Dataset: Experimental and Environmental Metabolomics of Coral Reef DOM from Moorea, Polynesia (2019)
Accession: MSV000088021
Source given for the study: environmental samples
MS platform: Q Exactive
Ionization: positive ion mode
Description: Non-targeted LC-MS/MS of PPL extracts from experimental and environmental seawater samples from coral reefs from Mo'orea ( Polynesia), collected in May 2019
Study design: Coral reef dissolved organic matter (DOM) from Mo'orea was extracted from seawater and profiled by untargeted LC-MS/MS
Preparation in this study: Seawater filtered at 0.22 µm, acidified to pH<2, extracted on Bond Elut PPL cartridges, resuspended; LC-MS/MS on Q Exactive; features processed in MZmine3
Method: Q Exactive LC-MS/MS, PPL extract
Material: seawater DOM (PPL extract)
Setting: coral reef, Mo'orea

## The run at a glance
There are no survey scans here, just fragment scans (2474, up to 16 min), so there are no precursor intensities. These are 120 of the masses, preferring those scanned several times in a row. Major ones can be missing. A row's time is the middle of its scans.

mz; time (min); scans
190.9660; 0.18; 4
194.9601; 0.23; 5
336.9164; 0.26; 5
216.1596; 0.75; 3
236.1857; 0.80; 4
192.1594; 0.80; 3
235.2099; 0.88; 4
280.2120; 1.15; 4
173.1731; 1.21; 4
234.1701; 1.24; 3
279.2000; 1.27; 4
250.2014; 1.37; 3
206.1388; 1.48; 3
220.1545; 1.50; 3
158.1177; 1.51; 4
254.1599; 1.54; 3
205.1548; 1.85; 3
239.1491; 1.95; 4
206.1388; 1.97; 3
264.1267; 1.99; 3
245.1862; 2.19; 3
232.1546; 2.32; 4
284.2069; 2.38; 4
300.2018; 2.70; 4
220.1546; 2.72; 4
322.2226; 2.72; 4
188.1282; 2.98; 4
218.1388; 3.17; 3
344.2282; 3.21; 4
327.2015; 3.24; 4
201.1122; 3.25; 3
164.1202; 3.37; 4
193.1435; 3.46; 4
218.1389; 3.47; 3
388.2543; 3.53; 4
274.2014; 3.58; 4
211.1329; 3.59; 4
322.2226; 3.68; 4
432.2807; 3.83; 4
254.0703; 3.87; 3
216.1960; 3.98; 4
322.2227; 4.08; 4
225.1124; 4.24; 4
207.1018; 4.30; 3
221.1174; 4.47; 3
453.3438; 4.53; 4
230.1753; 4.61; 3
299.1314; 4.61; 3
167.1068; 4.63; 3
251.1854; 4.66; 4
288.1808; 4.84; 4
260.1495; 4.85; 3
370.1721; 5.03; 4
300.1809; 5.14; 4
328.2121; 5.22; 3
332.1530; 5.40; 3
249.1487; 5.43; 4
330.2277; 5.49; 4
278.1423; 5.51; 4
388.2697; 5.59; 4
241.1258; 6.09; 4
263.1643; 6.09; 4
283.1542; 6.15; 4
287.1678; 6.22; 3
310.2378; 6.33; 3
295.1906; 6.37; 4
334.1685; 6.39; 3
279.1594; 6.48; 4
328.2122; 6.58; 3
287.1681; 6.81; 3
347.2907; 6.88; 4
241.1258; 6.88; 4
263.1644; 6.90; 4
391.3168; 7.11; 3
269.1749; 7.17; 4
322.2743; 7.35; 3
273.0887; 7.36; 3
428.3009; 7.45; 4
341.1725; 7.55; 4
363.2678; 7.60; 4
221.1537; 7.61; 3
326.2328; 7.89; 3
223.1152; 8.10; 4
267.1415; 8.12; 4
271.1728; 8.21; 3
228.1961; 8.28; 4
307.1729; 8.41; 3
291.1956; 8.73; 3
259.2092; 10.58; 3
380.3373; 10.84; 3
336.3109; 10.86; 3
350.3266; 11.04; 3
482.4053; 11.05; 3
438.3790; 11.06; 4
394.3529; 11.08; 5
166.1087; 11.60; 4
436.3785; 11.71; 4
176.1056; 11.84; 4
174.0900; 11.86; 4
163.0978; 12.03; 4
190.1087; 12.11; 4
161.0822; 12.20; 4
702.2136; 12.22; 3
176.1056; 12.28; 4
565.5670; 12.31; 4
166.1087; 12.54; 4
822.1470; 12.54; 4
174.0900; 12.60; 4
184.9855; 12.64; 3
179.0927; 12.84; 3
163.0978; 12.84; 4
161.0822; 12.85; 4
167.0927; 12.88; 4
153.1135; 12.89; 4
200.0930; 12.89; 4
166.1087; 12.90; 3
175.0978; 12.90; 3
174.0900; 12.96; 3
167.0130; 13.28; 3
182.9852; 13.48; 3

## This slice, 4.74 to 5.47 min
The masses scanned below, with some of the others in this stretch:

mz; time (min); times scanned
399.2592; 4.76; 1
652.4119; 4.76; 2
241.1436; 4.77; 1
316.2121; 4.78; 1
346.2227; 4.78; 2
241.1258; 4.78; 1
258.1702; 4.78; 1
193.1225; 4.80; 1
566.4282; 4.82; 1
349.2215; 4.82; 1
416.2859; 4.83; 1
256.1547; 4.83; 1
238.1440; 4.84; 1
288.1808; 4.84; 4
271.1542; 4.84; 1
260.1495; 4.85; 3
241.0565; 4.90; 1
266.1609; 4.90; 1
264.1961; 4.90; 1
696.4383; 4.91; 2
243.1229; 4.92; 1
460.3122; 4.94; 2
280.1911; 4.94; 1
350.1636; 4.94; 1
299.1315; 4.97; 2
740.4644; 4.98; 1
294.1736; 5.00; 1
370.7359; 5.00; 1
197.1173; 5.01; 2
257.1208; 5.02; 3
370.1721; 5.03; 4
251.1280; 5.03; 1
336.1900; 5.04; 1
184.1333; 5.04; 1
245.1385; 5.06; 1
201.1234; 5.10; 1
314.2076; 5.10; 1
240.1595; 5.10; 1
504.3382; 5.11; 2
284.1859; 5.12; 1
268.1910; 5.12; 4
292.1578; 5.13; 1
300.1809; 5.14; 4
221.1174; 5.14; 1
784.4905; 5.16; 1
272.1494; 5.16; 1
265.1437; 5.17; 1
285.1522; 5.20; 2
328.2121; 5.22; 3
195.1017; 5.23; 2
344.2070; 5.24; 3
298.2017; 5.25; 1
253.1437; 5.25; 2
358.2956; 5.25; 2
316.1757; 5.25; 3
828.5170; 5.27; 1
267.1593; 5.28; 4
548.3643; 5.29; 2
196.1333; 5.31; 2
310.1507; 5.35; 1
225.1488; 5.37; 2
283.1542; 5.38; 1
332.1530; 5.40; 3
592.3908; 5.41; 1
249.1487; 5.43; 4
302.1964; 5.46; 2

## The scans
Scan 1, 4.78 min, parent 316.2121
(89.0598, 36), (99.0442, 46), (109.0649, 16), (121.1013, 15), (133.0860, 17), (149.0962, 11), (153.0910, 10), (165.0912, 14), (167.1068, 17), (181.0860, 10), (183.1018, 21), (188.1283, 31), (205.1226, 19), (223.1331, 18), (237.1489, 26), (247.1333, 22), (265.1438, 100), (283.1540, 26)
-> Ion formula probably C16H30NO5+.
Possible structures for C16H26O5 [M+NH4]+ (probability): Artemether, COC1OC2OC3(C)CCC4C(C)CCC(C1C)C24OO3 (0.24); none of these (0.76)
Fragment ions: 89.0598 C4H9O2+; 99.0442 C5H7O2+; 109.0649 C7H9O+; 121.1013 C9H13+; 133.0860 C6H13O3+; 149.0962 C10H13O+; 153.0910 C9H13O2+; 165.0912 C10H13O2+; 167.1068 C10H15O2+; 183.1018 C10H15O3+; 188.1283 C9H18NO3+; 205.1226 C13H17O2+; 223.1331 C13H19O3+; 237.1489 C14H21O3+

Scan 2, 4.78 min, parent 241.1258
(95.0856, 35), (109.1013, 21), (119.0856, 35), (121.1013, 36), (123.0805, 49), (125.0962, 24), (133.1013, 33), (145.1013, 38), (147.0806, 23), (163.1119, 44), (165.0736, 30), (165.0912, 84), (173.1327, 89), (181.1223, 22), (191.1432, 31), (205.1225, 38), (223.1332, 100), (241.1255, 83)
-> Ion formula probably C13H21O2S+.
Fragment ions: 95.0856 C7H11+; 109.1013 C8H13+; 119.0856 C9H11+; 121.1013 C9H13+; 123.0805 C8H11O+; 125.0962 C8H13O+; 133.1013 C10H13+; 145.1013 C11H13+; 147.0806 C10H11O+; 163.1119 C11H15O+; 165.0736 C10H13S+; 165.0912 C10H13O2+; 173.1327 C13H17+; 181.1223 C11H17O2+; 191.1432 C13H19O+; 205.1225 C13H17O2+; 241.1255 precursor

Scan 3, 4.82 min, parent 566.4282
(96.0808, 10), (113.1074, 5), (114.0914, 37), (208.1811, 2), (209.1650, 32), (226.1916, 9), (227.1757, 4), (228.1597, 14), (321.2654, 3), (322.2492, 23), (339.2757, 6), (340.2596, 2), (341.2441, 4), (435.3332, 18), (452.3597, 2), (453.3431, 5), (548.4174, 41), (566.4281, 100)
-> Tentatively O=C1CCCCCNC(=O)CCCCCNC(=O)CCCCCNC(=O)CCCCCNC(=O)CCCCCN1 (C30H55N5O5, [M+H]+).
Possible structures for C30H55N5O5 [M+H]+ (probability): O=C1CCCCCNC(=O)CCCCCNC(=O)CCCCCNC(=O)CCCCCNC(=O)CCCCCN1 (0.58); none of these (0.42)
Fragment ions: 96.0808 C6H10N+; 113.1074 C6H13N2+; 114.0914 C6H12NO+; 208.1811 C12H22N3+; 209.1650 C12H21N2O+; 226.1916 C12H24N3O+; 227.1757 C12H23N2O2+; 228.1597 C12H22NO3+; 321.2654 C18H33N4O+; 322.2492 C18H32N3O2+; 339.2757 C18H35N4O2+; 340.2596 C18H34N3O3+; 341.2441 C18H33N2O4+; 435.3332 C24H43N4O3+; 452.3597 C24H46N5O3+; 453.3431 C24H45N4O4+; 548.4174 C30H54N5O4+; 566.4281 precursor

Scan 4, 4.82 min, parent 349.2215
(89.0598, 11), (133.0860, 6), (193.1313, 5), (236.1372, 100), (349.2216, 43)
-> Low-mass fragments fit 133.0860 C6H13O3+, 89.0598 C4H9O2+.

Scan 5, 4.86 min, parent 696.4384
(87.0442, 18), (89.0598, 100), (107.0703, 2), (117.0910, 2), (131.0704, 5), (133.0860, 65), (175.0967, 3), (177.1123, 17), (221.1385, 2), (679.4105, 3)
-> Likely HO-PEG15-OH, OCCOCCOCCOCCOCCOCCOCCOCCOCCOCCOCCOCCOCCOCCOCCO (C30H62O16, [M+NH4]+). Likely class: Organooxygen compounds.
Possible structures for C30H62O16 [M+NH4]+ (probability): HO-PEG15-OH, OCCOCCOCCOCCOCCOCCOCCOCCOCCOCCOCCOCCOCCOCCOCCO (0.89); none of these (0.11)
Fragment ions: 87.0442 C4H7O2+; 89.0598 C4H9O2+ (*CCOCCO); 131.0704 C6H11O3+; 133.0860 C6H13O3+ (*CCOCCOCCO); 177.1123 C8H17O4+ (*CCOCCOCCOCCO)

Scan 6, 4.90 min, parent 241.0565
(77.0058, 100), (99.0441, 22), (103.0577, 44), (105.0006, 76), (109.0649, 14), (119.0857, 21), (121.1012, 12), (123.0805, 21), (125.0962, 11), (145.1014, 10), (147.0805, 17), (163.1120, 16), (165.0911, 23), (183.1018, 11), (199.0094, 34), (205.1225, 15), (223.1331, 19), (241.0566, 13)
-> Precursor loses C3H6 to 199.0094. Low-mass fragments fit 109.0649 C7H9O+, 99.0441 C5H7O2+. Candidate ion formulas, none certain: C8H17O4S2+, score 0.30.

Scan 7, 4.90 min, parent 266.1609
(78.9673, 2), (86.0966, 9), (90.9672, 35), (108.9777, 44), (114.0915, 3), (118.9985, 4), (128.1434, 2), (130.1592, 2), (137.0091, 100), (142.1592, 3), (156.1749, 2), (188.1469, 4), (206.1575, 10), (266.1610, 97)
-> Ion formula probably C12H28NOS2+.
Fragment ions: 86.0966 C5H12N+; 90.9672 C2H3S2+; 108.9777 C2H5OS2+; 137.0091 C4H9OS2+; 206.1575 C10H24NOS+; 266.1610 precursor

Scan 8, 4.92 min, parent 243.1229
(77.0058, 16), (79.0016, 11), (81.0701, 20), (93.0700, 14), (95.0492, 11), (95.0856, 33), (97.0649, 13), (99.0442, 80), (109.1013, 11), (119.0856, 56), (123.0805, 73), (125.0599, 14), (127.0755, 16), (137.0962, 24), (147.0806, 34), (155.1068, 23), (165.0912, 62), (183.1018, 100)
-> Ion C12H19O5+, likely [M+H]+ of C12H18O5; structure open.
Fragment ions: 81.0701 C6H9+; 93.0700 C7H9+; 95.0492 C6H7O+; 95.0856 C7H11+; 97.0649 C6H9O+; 99.0442 C5H7O2+; 109.1013 C8H13+; 119.0856 C9H11+; 123.0805 C8H11O+; 125.0599 C7H9O2+; 127.0755 C7H11O2+; 137.0962 C9H13O+; 147.0806 C10H11O+; 155.1068 C9H15O2+; 165.0912 C10H13O2+; 183.1018 C10H15O3+

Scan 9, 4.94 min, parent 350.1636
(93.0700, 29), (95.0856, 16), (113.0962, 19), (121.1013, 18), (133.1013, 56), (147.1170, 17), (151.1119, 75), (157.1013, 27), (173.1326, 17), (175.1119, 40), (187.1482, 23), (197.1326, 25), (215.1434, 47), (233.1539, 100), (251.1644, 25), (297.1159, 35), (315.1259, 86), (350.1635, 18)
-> Ion formula probably C15H28NO6S+.
Fragment ions: 93.0700 C7H9+; 95.0856 C7H11+; 113.0962 C7H13O+; 121.1013 C9H13+; 133.1013 C10H13+; 147.1170 C11H15+; 151.1119 C10H15O+; 157.1013 C12H13+; 173.1326 C13H17+; 175.1119 C12H15O+; 187.1482 C14H19+; 251.1644 C15H23O3+; 297.1159 C15H21O4S+; 315.1259 C15H23O5S+; 350.1635 precursor

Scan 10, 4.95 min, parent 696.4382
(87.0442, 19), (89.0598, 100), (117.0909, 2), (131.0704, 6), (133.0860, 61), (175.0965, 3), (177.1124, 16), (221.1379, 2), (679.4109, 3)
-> Likely HO-PEG15-OH, OCCOCCOCCOCCOCCOCCOCCOCCOCCOCCOCCOCCOCCOCCOCCO (C30H62O16, [M+NH4]+). Likely class: Organooxygen compounds.
Possible structures for C30H62O16 [M+NH4]+ (probability): HO-PEG15-OH, OCCOCCOCCOCCOCCOCCOCCOCCOCCOCCOCCOCCOCCOCCOCCO (0.89); none of these (0.11)
Fragment ions: 87.0442 C4H7O2+; 89.0598 C4H9O2+ (*CCOCCO); 131.0704 C6H11O3+; 133.0860 C6H13O3+ (*CCOCCOCCO); 177.1124 C8H17O4+ (*CCOCCOCCOCCO)

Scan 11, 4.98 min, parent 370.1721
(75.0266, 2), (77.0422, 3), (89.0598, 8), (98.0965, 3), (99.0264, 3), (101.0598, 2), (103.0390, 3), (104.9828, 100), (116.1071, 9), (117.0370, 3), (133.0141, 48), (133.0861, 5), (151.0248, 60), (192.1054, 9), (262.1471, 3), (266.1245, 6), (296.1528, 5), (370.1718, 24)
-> Low-mass fragments fit 116.1071 C6H14NO+, 89.0598 C4H9O2+. Candidate ion formulas, none certain: C15H32NO5S2+, score 0.11.

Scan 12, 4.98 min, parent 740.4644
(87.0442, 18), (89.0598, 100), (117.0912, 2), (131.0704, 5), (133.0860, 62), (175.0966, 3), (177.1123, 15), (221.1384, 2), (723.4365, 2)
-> Likely HO-PEG16-OH, OCCOCCOCCOCCOCCOCCOCCOCCOCCOCCOCCOCCOCCOCCOCCOCCO (C32H66O17, [M+NH4]+). Likely class: Organooxygen compounds.
Possible structures for C32H66O17 [M+NH4]+ (probability): HO-PEG16-OH, OCCOCCOCCOCCOCCOCCOCCOCCOCCOCCOCCOCCOCCOCCOCCOCCO (0.84); none of these (0.16)
Fragment ions: 87.0442 C4H7O2+; 89.0598 C4H9O2+ (*CCOCCO); 131.0704 C6H11O3+; 133.0860 C6H13O3+ (*CCOCCOCCO); 177.1123 C8H17O4+ (*CCOCCOCCOCCO)

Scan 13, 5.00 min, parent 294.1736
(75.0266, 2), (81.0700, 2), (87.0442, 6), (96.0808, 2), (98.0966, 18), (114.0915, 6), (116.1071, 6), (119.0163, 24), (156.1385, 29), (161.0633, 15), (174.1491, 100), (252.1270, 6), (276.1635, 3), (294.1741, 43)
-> Ion formula probably C13H28NO4S+. A better scan would help confirm this.
Fragment ions: 87.0442 C4H7O2+; 98.0966 C6H12N+; 114.0915 C6H12NO+; 116.1071 C6H14NO+; 119.0163 C4H7O2S+; 156.1385 C9H18NO+; 161.0633 C7H13O2S+; 174.1491 C9H20NO2+; 252.1270 C10H22NO4S+; 294.1741 precursor

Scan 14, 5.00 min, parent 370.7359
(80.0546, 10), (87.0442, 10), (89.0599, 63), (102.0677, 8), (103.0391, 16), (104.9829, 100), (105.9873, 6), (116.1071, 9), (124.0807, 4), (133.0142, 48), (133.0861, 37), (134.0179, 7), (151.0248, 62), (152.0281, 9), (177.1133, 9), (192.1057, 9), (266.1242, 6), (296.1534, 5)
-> Low-mass fragments fit 133.0861 C6H13O3+, 116.1071 C6H14NO+, 103.0391 C4H7O3+, 89.0599 C4H9O2+, 87.0442 C4H7O2+. Commonly read as 133.0861 (polyethylene glycol unit), 89.0599 (polyethylene glycol unit), though other structures fit.

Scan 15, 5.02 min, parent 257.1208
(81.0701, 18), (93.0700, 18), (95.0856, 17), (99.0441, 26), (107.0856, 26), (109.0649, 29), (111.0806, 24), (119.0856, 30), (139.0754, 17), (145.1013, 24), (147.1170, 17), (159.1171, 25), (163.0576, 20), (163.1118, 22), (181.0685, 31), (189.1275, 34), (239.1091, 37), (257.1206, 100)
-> Ion formula probably C13H21O3S+.
Fragment ions: 81.0701 C6H9+; 93.0700 C7H9+; 95.0856 C7H11+; 99.0441 C5H7O2+; 107.0856 C8H11+; 109.0649 C7H9O+; 111.0806 C7H11O+; 119.0856 C9H11+; 139.0754 C8H11O2+; 145.1013 C11H13+; 147.1170 C11H15+; 159.1171 C12H15+; 163.0576 C10H11S+; 163.1118 C11H15O+; 181.0685 C10H13OS+; 189.1275 C13H17O+; 257.1206 precursor

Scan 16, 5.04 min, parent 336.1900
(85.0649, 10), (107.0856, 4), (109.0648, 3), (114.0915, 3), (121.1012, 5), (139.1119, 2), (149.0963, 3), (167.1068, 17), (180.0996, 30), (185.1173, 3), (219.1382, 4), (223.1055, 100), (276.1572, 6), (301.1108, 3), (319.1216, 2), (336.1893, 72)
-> Ion formula probably C15H27N3NaO4+. Another ion of the same compound would help confirm this.
Fragment ions: 85.0649 C5H9O+; 121.1012 C9H13+; 167.1068 C10H15O2+; 180.0996 C8H15NNaO2+; 223.1055 C9H16N2NaO3+; 276.1572 C14H23NNaO3+; 336.1893 precursor

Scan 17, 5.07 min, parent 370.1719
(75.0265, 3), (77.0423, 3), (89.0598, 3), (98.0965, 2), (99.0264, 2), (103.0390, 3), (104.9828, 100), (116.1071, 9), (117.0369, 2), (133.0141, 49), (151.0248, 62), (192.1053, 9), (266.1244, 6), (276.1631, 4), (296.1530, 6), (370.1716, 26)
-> Low-mass fragments fit 116.1071 C6H14NO+. Candidate ion formulas, none certain: C15H32NO5S2+, score 0.14.

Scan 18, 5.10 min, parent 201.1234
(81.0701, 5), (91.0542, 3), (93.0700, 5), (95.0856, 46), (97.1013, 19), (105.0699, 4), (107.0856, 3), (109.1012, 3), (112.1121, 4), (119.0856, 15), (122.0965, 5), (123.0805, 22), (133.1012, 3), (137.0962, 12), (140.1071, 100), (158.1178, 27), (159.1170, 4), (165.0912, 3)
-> Composition C9H17N2O3+; not identified further.
Fragment ions: 81.0701 C6H9+; 93.0700 C7H9+; 95.0856 C7H11+; 97.1013 C7H13+; 122.0965 C8H12N+; 123.0805 C8H11O+; 140.1071 C8H14NO+; 158.1178 C8H16NO2+

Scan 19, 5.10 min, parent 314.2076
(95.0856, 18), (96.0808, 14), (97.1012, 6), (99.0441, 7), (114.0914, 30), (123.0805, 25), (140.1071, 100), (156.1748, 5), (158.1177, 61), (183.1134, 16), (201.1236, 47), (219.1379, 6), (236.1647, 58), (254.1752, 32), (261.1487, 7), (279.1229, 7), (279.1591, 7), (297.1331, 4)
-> Ion C15H28N3O4+, likely [M+H]+ of C15H27N3O4; structure open.
Fragment ions: 95.0856 C7H11+; 96.0808 C6H10N+; 97.1012 C7H13+; 99.0441 C5H7O2+; 114.0914 C6H12NO+; 123.0805 C8H11O+; 140.1071 C8H14NO+; 156.1748 C10H22N+; 158.1177 C8H16NO2+; 183.1134 C9H15N2O2+; 201.1236 C9H17N2O3+; 219.1379 C14H19O2+; 236.1647 C14H22NO2+; 254.1752 C14H24NO3+

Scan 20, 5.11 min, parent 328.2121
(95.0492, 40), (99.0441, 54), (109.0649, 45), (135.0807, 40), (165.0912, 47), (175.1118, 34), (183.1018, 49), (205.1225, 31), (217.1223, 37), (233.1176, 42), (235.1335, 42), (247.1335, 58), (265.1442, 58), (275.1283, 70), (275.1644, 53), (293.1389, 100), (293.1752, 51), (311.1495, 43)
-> Ion formula probably C17H30NO5+. A better scan would help confirm this.
Fragment ions: 95.0492 C6H7O+; 99.0441 C5H7O2+; 109.0649 C7H9O+; 135.0807 C9H11O+; 165.0912 C10H13O2+; 175.1118 C12H15O+; 183.1018 C10H15O3+; 217.1223 C14H17O2+; 233.1176 C14H17O3+; 235.1335 C14H19O3+; 247.1335 C15H19O3+; 265.1442 C15H21O4+; 275.1644 C17H23O3+; 293.1752 C17H25O4+

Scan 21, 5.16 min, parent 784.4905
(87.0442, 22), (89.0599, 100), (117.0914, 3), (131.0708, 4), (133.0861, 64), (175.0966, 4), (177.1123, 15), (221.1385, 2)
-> Likely HO-PEG17-OH, OCCOCCOCCOCCOCCOCCOCCOCCOCCOCCOCCOCCOCCOCCOCCOCCOCCO (C34H70O18, [M+NH4]+). Likely class: Organooxygen compounds.
Possible structures for C34H70O18 [M+NH4]+ (probability): HO-PEG17-OH, OCCOCCOCCOCCOCCOCCOCCOCCOCCOCCOCCOCCOCCOCCOCCOCCOCCO (0.87); none of these (0.13)
Fragment ions: 87.0442 C4H7O2+; 89.0599 C4H9O2+ (*CCOCCO); 131.0708 C6H11O3+; 133.0861 C6H13O3+ (*CCOCCOCCO); 177.1123 C8H17O4+ (*CCOCCOCCOCCO)

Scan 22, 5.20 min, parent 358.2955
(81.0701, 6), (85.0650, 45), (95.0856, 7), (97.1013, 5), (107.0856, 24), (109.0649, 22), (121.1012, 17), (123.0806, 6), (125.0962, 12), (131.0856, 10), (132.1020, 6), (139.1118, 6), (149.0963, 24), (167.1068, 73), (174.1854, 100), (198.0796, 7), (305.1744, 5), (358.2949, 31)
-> Candidate ion formulas, none certain: C20H40NO4+, score 0.88. Assuming C20H40NO4+: fragments: 174.1854 C10H24NO+, 167.1068 C10H15O2+, 149.0963 C10H13O+, 139.1118 C9H15O+, 132.1020 C6H14NO2+, 131.0856 C10H11+, 125.0962 C8H13O+, 123.0806 C8H11O+, 121.1012 C9H13+, 109.0649 C7H9O+, 107.0856 C8H11+, 97.1013 C7H13+, 95.0856 C7H11+, 85.0650 C5H9O+, 81.0701 C6H9+.

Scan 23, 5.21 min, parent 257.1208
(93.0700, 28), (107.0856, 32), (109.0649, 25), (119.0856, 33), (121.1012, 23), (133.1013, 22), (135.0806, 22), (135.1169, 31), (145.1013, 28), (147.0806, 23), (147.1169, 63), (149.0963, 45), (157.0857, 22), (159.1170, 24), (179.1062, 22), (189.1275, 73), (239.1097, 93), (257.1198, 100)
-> Ion C13H21O3S+, likely [M+H]+ of C13H20O3S; structure open.
Fragment ions: 93.0700 C7H9+; 107.0856 C8H11+; 109.0649 C7H9O+; 119.0856 C9H11+; 121.1012 C9H13+; 133.1013 C10H13+; 135.0806 C9H11O+; 135.1169 C10H15+; 145.1013 C11H13+; 147.0806 C10H11O+; 147.1169 C11H15+; 149.0963 C10H13O+; 157.0857 C8H13O3+; 159.1170 C12H15+; 179.1062 C11H15O2+; 189.1275 C13H17O+; 239.1097 C13H19O2S+; 257.1198 precursor

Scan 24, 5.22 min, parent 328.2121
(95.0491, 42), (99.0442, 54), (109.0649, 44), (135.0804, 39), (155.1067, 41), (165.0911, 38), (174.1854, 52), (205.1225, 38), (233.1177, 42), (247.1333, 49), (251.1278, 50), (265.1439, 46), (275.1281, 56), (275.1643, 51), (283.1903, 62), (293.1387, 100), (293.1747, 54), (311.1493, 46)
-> Ion formula probably C17H30NO5+. A better scan would help confirm this.
Fragment ions: 95.0491 C6H7O+; 99.0442 C5H7O2+; 109.0649 C7H9O+; 135.0804 C9H11O+; 155.1067 C9H15O2+; 165.0911 C10H13O2+; 174.1854 C10H24NO+; 233.1177 C14H17O3+; 247.1333 C15H19O3+; 251.1278 C14H19O4+; 265.1439 C15H21O4+; 275.1643 C17H23O3+; 283.1903 C16H27O4+; 293.1747 C17H25O4+

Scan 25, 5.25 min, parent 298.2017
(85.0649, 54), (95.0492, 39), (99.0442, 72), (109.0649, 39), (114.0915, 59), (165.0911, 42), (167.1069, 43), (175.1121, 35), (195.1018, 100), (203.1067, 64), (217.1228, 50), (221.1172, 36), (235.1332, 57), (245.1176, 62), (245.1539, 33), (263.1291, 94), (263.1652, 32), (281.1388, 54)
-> Ion formula probably C16H28NO4+.
Fragment ions: 85.0649 C5H9O+; 95.0492 C6H7O+; 99.0442 C5H7O2+; 109.0649 C7H9O+; 114.0915 C6H12NO+; 165.0911 C10H13O2+; 167.1069 C10H15O2+; 195.1018 C11H15O3+; 203.1067 C13H15O2+; 217.1228 C14H17O2+; 221.1172 C13H17O3+; 235.1332 C14H19O3+; 245.1539 C16H21O2+; 263.1652 C16H23O3+

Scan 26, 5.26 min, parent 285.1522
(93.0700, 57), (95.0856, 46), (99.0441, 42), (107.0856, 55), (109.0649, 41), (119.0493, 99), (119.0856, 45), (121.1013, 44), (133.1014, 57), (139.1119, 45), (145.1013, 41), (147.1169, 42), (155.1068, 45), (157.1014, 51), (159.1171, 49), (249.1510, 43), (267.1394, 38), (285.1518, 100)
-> Composition C15H25O3S+; not identified further. A better scan would help confirm this.
Fragment ions: 93.0700 C7H9+; 95.0856 C7H11+; 99.0441 C5H7O2+; 107.0856 C8H11+; 109.0649 C7H9O+; 119.0493 C8H7O+; 119.0856 C9H11+; 121.1013 C9H13+; 133.1014 C10H13+; 139.1119 C9H15O+; 145.1013 C11H13+; 147.1169 C11H15+; 155.1068 C9H15O2+; 157.1014 C12H13+; 159.1171 C12H15+; 285.1518 precursor

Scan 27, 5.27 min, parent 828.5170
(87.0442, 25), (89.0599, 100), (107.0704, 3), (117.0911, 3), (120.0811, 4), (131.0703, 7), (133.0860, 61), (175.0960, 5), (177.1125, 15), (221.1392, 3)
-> Likely OCCOCCOCCOCCOCCOCCOCCOCCOCCOCCOCCOCCOCCOCCOCCOCCOCCOCCO (C36H74O19, [M+NH4]+). Likely class: Organooxygen compounds.
Possible structures for C36H74O19 [M+NH4]+ (probability): OCCOCCOCCOCCOCCOCCOCCOCCOCCOCCOCCOCCOCCOCCOCCOCCOCCOCCO (0.70); none of these (0.30)
Fragment ions: 87.0442 C4H7O2+; 89.0599 C4H9O2+ (*CCOCCO); 131.0703 C6H11O3+; 133.0860 C6H13O3+ (*CCOCCOCCO); 175.0960 C8H15O4+; 177.1125 C8H17O4+ (*CCOCCOCCOCCO)

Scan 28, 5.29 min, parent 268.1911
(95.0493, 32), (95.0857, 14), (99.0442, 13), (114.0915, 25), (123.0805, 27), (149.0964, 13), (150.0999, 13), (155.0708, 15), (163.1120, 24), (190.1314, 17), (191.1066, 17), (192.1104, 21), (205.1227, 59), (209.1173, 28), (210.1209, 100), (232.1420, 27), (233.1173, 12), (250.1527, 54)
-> Composition C15H26NO3+; not identified further.
Fragment ions: 95.0493 C6H7O+; 95.0857 C7H11+; 99.0442 C5H7O2+; 123.0805 C8H11O+; 149.0964 C10H13O+; 155.0708 C8H11O3+; 163.1120 C11H15O+; 191.1066 C12H15O2+; 205.1227 C13H17O2+; 209.1173 C12H17O3+

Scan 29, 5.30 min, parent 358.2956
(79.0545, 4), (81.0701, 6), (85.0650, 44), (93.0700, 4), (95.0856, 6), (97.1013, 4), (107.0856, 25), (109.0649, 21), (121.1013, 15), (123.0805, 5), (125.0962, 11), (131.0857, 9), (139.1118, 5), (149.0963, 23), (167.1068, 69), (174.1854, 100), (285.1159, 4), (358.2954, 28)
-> Ion formula probably C20H40NO4+. This spectrum alone may not be enough to confirm it.
Fragment ions: 81.0701 C6H9+; 85.0650 C5H9O+; 95.0856 C7H11+; 97.1013 C7H13+; 107.0856 C8H11+; 109.0649 C7H9O+; 121.1013 C9H13+; 123.0805 C8H11O+; 125.0962 C8H13O+; 131.0857 C10H11+; 139.1118 C9H15O+; 149.0963 C10H13O+; 167.1068 C10H15O2+; 174.1854 C10H24NO+; 358.2954 precursor

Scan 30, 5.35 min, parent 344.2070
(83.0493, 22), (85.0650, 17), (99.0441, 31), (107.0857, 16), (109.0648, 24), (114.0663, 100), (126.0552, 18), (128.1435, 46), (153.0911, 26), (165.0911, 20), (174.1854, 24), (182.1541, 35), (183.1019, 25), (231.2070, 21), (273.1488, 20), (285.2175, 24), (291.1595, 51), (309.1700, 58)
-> Composition C17H30NO6+; not identified further. A better scan would help confirm this.
Fragment ions: 83.0493 C5H7O+; 85.0650 C5H9O+; 99.0441 C5H7O2+; 107.0857 C8H11+; 109.0648 C7H9O+; 126.0552 C6H8NO2+; 128.1435 C8H18N+; 153.0911 C9H13O2+; 165.0911 C10H13O2+; 174.1854 C10H24NO+; 182.1541 C11H20NO+; 183.1019 C10H15O3+; 273.1488 C17H21O3+; 291.1595 C17H23O4+; 309.1700 C17H25O5+

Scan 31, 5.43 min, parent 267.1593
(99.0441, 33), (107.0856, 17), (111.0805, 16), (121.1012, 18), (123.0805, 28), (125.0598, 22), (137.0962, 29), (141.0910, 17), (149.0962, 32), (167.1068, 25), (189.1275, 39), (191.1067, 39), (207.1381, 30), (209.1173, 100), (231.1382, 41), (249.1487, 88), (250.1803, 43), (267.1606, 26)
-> Ion C15H23O4+, likely [M+H]+ of C15H22O4; structure open.
Fragment ions: 99.0441 C5H7O2+; 107.0856 C8H11+; 111.0805 C7H11O+; 121.1012 C9H13+; 123.0805 C8H11O+; 125.0598 C7H9O2+; 137.0962 C9H13O+; 141.0910 C8H13O2+; 149.0962 C10H13O+; 167.1068 C10H15O2+; 189.1275 C13H17O+; 191.1067 C12H15O2+; 207.1381 C13H19O2+; 209.1173 C12H17O3+; 231.1382 C15H19O2+; 249.1487 C15H21O3+; 267.1606 precursor

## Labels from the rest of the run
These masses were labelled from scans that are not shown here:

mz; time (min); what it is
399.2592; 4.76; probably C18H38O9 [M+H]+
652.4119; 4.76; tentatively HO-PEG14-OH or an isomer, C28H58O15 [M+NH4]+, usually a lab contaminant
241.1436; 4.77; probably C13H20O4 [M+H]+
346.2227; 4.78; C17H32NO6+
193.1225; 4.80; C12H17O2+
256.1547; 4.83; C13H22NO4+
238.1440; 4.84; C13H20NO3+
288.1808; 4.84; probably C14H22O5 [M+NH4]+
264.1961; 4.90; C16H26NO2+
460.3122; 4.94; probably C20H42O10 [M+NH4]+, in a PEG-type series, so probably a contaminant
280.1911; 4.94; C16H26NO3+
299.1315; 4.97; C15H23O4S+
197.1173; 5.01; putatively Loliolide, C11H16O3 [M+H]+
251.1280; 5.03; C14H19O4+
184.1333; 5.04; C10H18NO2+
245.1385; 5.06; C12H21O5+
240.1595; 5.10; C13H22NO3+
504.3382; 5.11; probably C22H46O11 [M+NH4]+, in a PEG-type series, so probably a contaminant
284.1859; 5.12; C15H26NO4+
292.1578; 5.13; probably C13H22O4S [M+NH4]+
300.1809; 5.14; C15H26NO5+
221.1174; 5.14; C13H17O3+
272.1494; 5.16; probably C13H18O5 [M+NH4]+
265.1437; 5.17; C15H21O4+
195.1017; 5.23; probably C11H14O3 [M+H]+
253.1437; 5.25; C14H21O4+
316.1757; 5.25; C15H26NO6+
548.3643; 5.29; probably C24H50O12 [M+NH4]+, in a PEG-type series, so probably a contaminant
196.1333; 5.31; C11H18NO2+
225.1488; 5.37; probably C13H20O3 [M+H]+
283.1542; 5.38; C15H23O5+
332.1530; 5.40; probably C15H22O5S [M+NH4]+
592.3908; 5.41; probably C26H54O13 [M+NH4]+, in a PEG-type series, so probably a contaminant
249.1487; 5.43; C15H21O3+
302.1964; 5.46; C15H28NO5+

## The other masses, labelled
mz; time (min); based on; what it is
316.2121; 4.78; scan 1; tentatively C16H30NO5+
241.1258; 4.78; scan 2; tentatively C13H21O2S+
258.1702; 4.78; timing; probably [M+NH4]+ of the molecule that gives 241.1436 (C13H20O4)
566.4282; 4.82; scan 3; tentatively O=C1CCCCCNC(=O)CCCCCNC(=O)CCCCCNC(=O)CCCCCNC(=O)CCCCCN1, C30H55N5O5 [M+H]+, usually a lab contaminant
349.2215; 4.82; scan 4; not assigned
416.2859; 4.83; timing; probably [M+NH4]+ of the molecule that gives 399.2592 (C18H38O9)
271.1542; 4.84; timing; probably [M+H]+ of the molecule that gives 288.1808 (C14H22O5)
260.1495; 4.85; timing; probably [M+NH4]+ of the molecule that gives 243.1229 (C12H18O5)
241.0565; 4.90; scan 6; not assigned
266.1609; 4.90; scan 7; tentatively C12H28NOS2+
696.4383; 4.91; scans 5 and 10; likely HO-PEG15-OH, C30H62O16 [M+NH4]+, usually a lab contaminant
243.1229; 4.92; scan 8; probably C12H18O5 [M+H]+
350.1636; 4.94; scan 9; tentatively C15H28NO6S+
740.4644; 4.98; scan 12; likely HO-PEG16-OH, C32H66O17 [M+NH4]+, usually a lab contaminant
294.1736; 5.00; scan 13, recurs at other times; tentatively C13H28NO4S+ (perhaps background, or a peak's tail)
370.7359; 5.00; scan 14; not assigned
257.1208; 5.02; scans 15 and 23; probably C13H20O3S [M+H]+
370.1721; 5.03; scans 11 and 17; not assigned
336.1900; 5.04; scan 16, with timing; probably [M+Na]+ of the molecule that gives 314.2076 (C15H27N3O4)
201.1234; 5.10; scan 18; C9H17N2O3+
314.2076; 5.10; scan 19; probably C15H27N3O4 [M+H]+
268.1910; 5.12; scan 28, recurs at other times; C15H26NO3+ (perhaps background, or a peak's tail)
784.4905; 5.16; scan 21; likely HO-PEG17-OH, C34H70O18 [M+NH4]+, usually a lab contaminant
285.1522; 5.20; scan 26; probably C15H25O3S+
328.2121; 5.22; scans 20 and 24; tentatively C17H30NO5+
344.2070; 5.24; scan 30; probably C17H30NO6+
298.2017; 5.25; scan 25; tentatively C16H28NO4+
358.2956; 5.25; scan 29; tentatively C20H40NO4+
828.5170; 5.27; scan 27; likely OCCOCCOCCOCCOCCOCCOCCOCCOCCOCCOCCOCCOCCOCCOCCOCCOCCOCCO, C36H74O19 [M+NH4]+, usually a lab contaminant
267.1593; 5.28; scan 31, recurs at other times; probably C15H22O4 [M+H]+ (perhaps background, or a peak's tail)
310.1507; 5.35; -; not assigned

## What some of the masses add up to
- At 4.76 min, 2 masses probably come from one molecule, C18H38O9: 399.2592 [M+H]+ and 416.2859 [M+NH4]+.
- At 4.77 min, 2 masses probably come from one molecule, C13H20O4: 241.1436 [M+H]+ and 258.1702 [M+NH4]+.
- At 4.84 min, 2 masses probably come from one molecule, C14H22O5: 288.1808 [M+NH4]+ and 271.1542 [M+H]+.
- At 4.92 min, 2 masses probably come from one molecule, C12H18O5: 243.1229 [M+H]+ and 260.1495 [M+NH4]+.
- At 5.10 min, 2 masses probably come from one molecule, C15H27N3O4: 314.2076 [M+H]+ and 336.1900 [M+Na]+.